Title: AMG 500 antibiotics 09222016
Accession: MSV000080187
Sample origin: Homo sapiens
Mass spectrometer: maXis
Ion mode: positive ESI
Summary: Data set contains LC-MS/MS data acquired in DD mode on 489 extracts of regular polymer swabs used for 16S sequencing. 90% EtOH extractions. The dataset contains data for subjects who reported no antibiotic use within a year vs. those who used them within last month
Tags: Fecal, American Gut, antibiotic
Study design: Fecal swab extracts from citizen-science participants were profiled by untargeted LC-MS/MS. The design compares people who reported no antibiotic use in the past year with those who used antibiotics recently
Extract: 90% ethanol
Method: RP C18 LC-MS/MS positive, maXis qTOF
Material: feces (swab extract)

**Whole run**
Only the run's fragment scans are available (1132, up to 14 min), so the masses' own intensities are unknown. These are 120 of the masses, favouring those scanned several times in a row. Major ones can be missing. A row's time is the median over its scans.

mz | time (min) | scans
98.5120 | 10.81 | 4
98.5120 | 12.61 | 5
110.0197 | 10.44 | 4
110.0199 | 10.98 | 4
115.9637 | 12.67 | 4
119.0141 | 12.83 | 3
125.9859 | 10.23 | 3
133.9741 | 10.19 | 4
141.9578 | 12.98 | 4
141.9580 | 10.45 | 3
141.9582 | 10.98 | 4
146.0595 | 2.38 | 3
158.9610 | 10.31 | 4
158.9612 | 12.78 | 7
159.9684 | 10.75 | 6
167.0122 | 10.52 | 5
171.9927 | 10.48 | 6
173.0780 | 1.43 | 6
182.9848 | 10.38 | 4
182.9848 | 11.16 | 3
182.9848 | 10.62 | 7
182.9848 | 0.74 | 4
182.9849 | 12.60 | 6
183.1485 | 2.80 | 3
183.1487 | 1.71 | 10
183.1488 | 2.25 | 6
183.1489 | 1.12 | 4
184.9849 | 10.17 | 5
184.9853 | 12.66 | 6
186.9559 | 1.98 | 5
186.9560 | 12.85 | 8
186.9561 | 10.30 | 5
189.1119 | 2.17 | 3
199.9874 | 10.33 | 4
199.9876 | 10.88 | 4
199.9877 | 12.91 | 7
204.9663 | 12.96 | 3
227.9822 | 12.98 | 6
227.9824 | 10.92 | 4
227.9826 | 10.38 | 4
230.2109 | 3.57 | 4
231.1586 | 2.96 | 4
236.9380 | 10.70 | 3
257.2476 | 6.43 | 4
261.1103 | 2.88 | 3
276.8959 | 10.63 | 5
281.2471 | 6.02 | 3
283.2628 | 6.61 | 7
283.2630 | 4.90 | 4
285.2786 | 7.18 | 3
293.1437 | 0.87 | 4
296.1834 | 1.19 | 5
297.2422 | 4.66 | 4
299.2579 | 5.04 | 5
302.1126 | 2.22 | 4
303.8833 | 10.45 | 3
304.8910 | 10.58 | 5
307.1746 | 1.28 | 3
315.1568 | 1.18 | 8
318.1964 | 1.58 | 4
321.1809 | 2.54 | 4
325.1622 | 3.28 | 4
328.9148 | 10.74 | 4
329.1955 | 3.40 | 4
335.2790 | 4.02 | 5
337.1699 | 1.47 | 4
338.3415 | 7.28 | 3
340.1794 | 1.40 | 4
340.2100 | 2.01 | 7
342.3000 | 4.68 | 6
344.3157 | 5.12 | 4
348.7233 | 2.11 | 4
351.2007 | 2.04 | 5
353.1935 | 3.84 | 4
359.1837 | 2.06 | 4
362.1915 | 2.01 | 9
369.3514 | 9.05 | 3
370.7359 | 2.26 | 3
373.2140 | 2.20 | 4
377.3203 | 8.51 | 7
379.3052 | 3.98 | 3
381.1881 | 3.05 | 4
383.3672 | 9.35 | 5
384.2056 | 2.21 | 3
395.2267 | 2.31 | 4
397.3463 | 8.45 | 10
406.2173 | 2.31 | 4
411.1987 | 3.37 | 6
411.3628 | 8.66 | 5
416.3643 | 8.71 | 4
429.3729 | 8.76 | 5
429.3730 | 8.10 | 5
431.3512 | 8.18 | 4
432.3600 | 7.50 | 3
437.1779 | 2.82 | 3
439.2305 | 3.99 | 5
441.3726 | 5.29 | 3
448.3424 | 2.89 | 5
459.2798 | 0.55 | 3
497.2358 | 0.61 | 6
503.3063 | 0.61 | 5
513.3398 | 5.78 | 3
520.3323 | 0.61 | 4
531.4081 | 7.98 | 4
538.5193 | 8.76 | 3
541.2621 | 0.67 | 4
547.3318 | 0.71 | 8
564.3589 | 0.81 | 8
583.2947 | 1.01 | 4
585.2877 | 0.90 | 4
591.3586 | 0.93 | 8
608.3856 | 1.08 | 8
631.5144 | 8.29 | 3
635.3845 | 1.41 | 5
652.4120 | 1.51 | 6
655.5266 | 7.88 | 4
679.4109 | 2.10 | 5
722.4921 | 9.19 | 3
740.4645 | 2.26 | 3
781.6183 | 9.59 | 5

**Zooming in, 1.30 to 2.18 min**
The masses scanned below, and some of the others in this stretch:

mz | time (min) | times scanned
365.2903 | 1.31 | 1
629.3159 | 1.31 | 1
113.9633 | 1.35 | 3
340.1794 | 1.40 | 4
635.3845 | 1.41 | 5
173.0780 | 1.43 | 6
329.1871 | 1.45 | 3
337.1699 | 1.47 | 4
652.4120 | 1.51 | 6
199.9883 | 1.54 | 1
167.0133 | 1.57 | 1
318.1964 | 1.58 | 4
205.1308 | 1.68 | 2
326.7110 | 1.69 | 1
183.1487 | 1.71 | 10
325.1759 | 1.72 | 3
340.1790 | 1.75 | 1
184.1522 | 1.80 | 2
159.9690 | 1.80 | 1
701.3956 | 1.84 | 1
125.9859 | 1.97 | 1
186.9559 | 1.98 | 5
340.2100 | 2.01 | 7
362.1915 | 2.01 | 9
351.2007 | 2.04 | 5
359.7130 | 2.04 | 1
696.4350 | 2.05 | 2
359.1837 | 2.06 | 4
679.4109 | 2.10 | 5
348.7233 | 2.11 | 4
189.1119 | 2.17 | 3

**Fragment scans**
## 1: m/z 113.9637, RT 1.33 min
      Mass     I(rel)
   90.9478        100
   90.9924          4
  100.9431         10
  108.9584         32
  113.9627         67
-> Reads as iron adduct ion (FeC2H4NO+).

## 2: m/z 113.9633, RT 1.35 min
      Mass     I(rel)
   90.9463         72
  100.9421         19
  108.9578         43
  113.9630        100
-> Reads as iron adduct ion (FeC2H4NO+). This scan alone may not settle the call.

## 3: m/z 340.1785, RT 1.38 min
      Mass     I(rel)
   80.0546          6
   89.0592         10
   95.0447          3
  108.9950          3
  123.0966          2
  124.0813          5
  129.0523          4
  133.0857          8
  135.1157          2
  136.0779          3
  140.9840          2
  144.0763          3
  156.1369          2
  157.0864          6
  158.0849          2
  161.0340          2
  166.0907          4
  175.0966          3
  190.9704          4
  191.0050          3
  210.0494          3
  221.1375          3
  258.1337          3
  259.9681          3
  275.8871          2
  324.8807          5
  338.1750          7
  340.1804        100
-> Fragments with one fitting formula: 144.0763 C5H10N3O2+, 135.1157 C10H15+, 133.0857 C6H13O3+, 89.0592 C4H9O2+.

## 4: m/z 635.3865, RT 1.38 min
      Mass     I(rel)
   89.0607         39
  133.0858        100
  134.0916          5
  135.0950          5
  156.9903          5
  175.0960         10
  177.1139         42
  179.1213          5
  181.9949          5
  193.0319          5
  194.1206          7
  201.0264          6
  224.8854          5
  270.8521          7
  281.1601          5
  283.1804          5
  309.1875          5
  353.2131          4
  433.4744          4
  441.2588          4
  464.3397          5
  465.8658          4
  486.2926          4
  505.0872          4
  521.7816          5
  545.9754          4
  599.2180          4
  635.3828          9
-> Likely HO-PEG14-OH, OCCOCCOCCOCCOCCOCCOCCOCCOCCOCCOCCOCCOCCOCCO or a close isomer (C28H58O15, [M+H]+). This scan alone may not settle the call.
Structure candidates for C28H58O15 [M+H]+, most likely first:
HO-PEG14-OH, OCCOCCOCCOCCOCCOCCOCCOCCOCCOCCOCCOCCOCCOCCO 33%
other 67%
Peaks:
635.3828 C28H59O15+ (precursor)
175.0960 C8H15O4+
133.0858 C6H13O3+

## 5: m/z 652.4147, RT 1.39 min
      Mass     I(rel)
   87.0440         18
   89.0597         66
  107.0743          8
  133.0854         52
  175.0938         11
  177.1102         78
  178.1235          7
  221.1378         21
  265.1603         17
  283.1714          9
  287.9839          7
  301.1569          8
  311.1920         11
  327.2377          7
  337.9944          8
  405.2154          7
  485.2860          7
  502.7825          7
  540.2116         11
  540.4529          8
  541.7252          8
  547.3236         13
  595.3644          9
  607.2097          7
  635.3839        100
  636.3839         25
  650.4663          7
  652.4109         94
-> Likely HO-PEG14-OH, OCCOCCOCCOCCOCCOCCOCCOCCOCCOCCOCCOCCOCCOCCO or a close isomer (C28H58O15, [M+NH4]+). Class: Organooxygen compounds.
Structure candidates for C28H58O15 [M+NH4]+, most likely first:
HO-PEG14-OH, OCCOCCOCCOCCOCCOCCOCCOCCOCCOCCOCCOCCOCCOCCO 35%
other 65%
Peaks:
652.4109 C28H62NO15+ (precursor)
635.3839 C28H59O15+ (NH3 lost)
301.1569 C22H21O+
221.1378 C10H21O5+
133.0854 C6H13O3+
89.0597 C4H9O2+
87.0440 C4H7O2+

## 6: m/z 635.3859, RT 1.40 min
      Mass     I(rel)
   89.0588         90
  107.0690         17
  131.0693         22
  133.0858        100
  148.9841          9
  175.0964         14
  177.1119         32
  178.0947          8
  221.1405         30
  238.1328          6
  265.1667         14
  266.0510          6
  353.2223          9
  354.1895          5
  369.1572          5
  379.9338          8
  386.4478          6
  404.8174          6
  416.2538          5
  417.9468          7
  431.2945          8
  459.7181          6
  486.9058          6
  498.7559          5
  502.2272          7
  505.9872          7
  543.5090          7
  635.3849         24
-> Likely HO-PEG14-OH, OCCOCCOCCOCCOCCOCCOCCOCCOCCOCCOCCOCCOCCOCCO or a close isomer (C28H58O15, [M+H]+). This scan alone may not settle the call.
Structure candidates for C28H58O15 [M+H]+, most likely first:
HO-PEG14-OH, OCCOCCOCCOCCOCCOCCOCCOCCOCCOCCOCCOCCOCCOCCO 33%
other 67%
Peaks:
635.3849 C28H59O15+ (precursor)
177.1119 C8H17O4+
175.0964 C8H15O4+
133.0858 C6H13O3+
131.0693 C6H11O3+
107.0690 C4H11O3+
89.0588 C4H9O2+

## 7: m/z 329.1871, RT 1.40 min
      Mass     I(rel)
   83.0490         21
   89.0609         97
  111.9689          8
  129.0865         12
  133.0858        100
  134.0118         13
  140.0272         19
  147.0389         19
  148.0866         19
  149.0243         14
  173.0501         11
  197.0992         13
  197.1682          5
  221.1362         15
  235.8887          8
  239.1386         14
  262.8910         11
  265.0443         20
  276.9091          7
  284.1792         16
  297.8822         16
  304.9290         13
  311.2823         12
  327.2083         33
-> Fragments with one fitting formula: 133.0858 C6H13O3+, 83.0490 C5H7O+.

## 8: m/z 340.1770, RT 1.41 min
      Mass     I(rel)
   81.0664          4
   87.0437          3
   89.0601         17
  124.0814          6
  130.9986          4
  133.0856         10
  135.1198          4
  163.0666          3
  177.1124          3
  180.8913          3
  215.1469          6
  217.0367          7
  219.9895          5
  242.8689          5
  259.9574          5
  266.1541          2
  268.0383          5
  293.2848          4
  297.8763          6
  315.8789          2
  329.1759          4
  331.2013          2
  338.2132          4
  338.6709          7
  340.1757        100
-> Fragments with one fitting formula: 133.0856 C6H13O3+, 89.0601 C4H9O2+, 87.0437 C4H7O2+.

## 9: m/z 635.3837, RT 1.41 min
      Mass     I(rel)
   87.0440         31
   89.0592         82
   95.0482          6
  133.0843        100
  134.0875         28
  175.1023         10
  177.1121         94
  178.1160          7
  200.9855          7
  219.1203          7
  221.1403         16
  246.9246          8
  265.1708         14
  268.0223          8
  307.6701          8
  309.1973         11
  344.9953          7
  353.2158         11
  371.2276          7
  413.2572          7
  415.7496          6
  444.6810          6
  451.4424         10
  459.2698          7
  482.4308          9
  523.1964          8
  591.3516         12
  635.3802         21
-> Tentative composition C28H59O15+. This scan alone may not settle the call.
Peaks:
635.3802 C28H59O15+ (precursor)
371.2276 C16H35O9+
353.2158 C16H33O8+
177.1121 C8H17O4+
95.0482 C6H7O+
89.0592 C4H9O2+
87.0440 C4H7O2+

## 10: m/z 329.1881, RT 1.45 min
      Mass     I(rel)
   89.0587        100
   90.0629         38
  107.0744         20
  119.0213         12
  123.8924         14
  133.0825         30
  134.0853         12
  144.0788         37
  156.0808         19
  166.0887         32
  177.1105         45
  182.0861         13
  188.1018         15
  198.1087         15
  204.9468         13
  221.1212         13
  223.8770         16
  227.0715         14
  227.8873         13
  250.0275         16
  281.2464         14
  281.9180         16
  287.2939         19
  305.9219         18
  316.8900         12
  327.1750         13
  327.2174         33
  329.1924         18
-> Fragments with one fitting formula: 89.0587 C4H9O2+.

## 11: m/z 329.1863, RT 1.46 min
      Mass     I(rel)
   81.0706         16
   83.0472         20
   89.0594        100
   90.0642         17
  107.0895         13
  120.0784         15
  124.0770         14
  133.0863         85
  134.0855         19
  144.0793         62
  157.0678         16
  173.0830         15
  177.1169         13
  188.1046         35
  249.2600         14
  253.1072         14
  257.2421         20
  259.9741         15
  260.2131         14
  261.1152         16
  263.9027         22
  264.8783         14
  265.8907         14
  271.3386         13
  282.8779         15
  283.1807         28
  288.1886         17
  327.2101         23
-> Tentative composition C19H25N2O3+. Much of the strong signal is not assigned to this ion.

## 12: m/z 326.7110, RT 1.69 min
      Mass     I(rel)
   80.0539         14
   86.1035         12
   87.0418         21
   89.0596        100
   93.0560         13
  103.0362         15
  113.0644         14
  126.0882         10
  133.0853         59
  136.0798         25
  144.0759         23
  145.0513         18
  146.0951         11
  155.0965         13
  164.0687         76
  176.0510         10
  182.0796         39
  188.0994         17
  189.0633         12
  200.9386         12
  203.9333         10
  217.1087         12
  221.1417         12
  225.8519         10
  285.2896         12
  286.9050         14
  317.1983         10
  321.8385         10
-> Fragments with one fitting formula: 89.0596 C4H9O2+.

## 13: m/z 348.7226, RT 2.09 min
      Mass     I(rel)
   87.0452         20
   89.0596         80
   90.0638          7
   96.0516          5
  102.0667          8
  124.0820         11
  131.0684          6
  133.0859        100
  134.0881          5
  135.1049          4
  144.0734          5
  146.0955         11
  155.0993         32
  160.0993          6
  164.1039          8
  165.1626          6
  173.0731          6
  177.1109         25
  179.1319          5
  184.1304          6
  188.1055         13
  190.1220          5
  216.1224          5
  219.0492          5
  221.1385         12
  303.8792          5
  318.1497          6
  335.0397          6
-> Fragments with one fitting formula: 146.0955 C10H12N+, 133.0859 C6H13O3+, 89.0596 C4H9O2+.

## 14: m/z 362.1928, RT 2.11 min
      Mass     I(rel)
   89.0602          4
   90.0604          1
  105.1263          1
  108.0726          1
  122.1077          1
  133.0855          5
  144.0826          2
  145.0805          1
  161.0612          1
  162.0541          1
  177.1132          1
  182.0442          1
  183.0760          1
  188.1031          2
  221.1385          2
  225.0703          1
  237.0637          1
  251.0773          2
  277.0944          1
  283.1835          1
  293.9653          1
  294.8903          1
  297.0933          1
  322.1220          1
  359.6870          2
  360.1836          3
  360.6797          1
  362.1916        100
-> Fragments with one fitting formula: 133.0855 C6H13O3+, 89.0602 C4H9O2+.

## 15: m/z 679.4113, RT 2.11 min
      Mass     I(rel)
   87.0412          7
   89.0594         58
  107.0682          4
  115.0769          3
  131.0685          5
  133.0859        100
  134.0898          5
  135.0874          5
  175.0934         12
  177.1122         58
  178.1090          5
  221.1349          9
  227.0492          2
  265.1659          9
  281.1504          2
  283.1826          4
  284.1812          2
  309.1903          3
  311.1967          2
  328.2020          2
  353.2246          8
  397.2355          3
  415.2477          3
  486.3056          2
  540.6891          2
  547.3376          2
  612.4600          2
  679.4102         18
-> [M+H]+ of C30H62O16, probably HO-PEG15-OH, OCCOCCOCCOCCOCCOCCOCCOCCOCCOCCOCCOCCOCCOCCOCCO. This scan alone may not settle the call.
Structure candidates for C30H62O16 [M+H]+, most likely first:
HO-PEG15-OH, OCCOCCOCCOCCOCCOCCOCCOCCOCCOCCOCCOCCOCCOCCOCCO 78%
other 22%
Peaks:
679.4102 C30H63O16+ (precursor)
353.2246 C27H29+
177.1122 C8H17O4+
133.0859 C6H13O3+
89.0594 C4H9O2+

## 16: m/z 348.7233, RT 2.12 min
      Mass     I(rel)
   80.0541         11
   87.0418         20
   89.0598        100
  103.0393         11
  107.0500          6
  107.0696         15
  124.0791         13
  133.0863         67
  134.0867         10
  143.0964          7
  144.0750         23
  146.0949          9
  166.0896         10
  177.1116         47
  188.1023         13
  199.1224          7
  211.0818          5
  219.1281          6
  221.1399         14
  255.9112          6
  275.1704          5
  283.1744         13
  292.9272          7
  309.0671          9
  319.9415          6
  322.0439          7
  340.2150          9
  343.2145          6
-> Fragments with one fitting formula: 107.0696 C4H11O3+, 103.0393 C4H7O3+, 89.0598 C4H9O2+.

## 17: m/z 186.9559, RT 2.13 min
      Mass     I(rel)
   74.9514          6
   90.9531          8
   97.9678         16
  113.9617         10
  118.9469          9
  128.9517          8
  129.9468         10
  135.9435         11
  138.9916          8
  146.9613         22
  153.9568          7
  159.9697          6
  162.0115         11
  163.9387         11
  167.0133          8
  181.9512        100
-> Likely inorganic or metal-containing ion.

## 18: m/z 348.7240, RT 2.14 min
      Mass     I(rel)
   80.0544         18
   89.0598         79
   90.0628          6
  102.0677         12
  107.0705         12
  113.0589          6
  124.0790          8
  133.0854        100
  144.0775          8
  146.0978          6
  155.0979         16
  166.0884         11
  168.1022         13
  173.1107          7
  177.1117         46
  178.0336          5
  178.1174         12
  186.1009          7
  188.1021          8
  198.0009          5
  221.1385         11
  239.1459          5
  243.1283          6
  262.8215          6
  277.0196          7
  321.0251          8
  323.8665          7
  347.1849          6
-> Fragments with one fitting formula: 133.0854 C6H13O3+, 107.0705 C4H11O3+, 89.0598 C4H9O2+.

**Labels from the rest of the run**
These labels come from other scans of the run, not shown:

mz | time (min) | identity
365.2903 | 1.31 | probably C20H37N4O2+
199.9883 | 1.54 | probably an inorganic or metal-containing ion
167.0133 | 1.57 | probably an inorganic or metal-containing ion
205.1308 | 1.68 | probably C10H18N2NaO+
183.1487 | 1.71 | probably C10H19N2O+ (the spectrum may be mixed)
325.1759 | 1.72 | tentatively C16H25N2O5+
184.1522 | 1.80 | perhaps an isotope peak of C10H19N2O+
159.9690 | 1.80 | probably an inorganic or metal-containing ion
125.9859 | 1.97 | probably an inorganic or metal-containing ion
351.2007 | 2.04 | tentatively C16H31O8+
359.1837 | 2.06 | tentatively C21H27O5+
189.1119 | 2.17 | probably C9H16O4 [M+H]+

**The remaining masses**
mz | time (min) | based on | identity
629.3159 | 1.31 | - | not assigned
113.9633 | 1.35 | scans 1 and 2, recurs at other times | probably an iron adduct ion (perhaps background, or a peak's tail)
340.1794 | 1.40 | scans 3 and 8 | not assigned
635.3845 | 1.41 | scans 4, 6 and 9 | likely HO-PEG14-OH or an isomer, C28H58O15 [M+H]+, usually a lab contaminant
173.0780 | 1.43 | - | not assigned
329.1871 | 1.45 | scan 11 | tentatively C19H25N2O3+ (the spectrum may be mixed)
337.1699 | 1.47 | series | likely a PEG-type polymer or detergent, in a series 44.026 Da apart in neutral mass
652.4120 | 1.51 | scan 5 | likely HO-PEG14-OH or an isomer, C28H58O15 [M+NH4]+, usually a lab contaminant
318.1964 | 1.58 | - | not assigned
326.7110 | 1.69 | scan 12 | not assigned
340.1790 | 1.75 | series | likely a PEG-type polymer or detergent, in a series 44.026 Da apart in neutral mass
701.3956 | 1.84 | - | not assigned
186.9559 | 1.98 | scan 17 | probably an inorganic or metal-containing ion
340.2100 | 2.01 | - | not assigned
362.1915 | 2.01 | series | likely a PEG-type polymer or detergent, in a series 44.026 Da apart in neutral mass
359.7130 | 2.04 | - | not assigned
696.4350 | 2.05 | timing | probably [M+NH4]+ of the molecule that gives 679.4109 (likely HO-PEG15-OH), usually a lab contaminant
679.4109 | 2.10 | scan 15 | likely HO-PEG15-OH, C30H62O16 [M+H]+, usually a lab contaminant
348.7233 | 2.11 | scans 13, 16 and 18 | not assigned

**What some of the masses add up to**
- At 2.10 min, 2 masses probably come from one molecule, likely HO-PEG15-OH (C30H62O16), usually a lab contaminant: 679.4109 [M+H]+ and 696.4350 [M+NH4]+.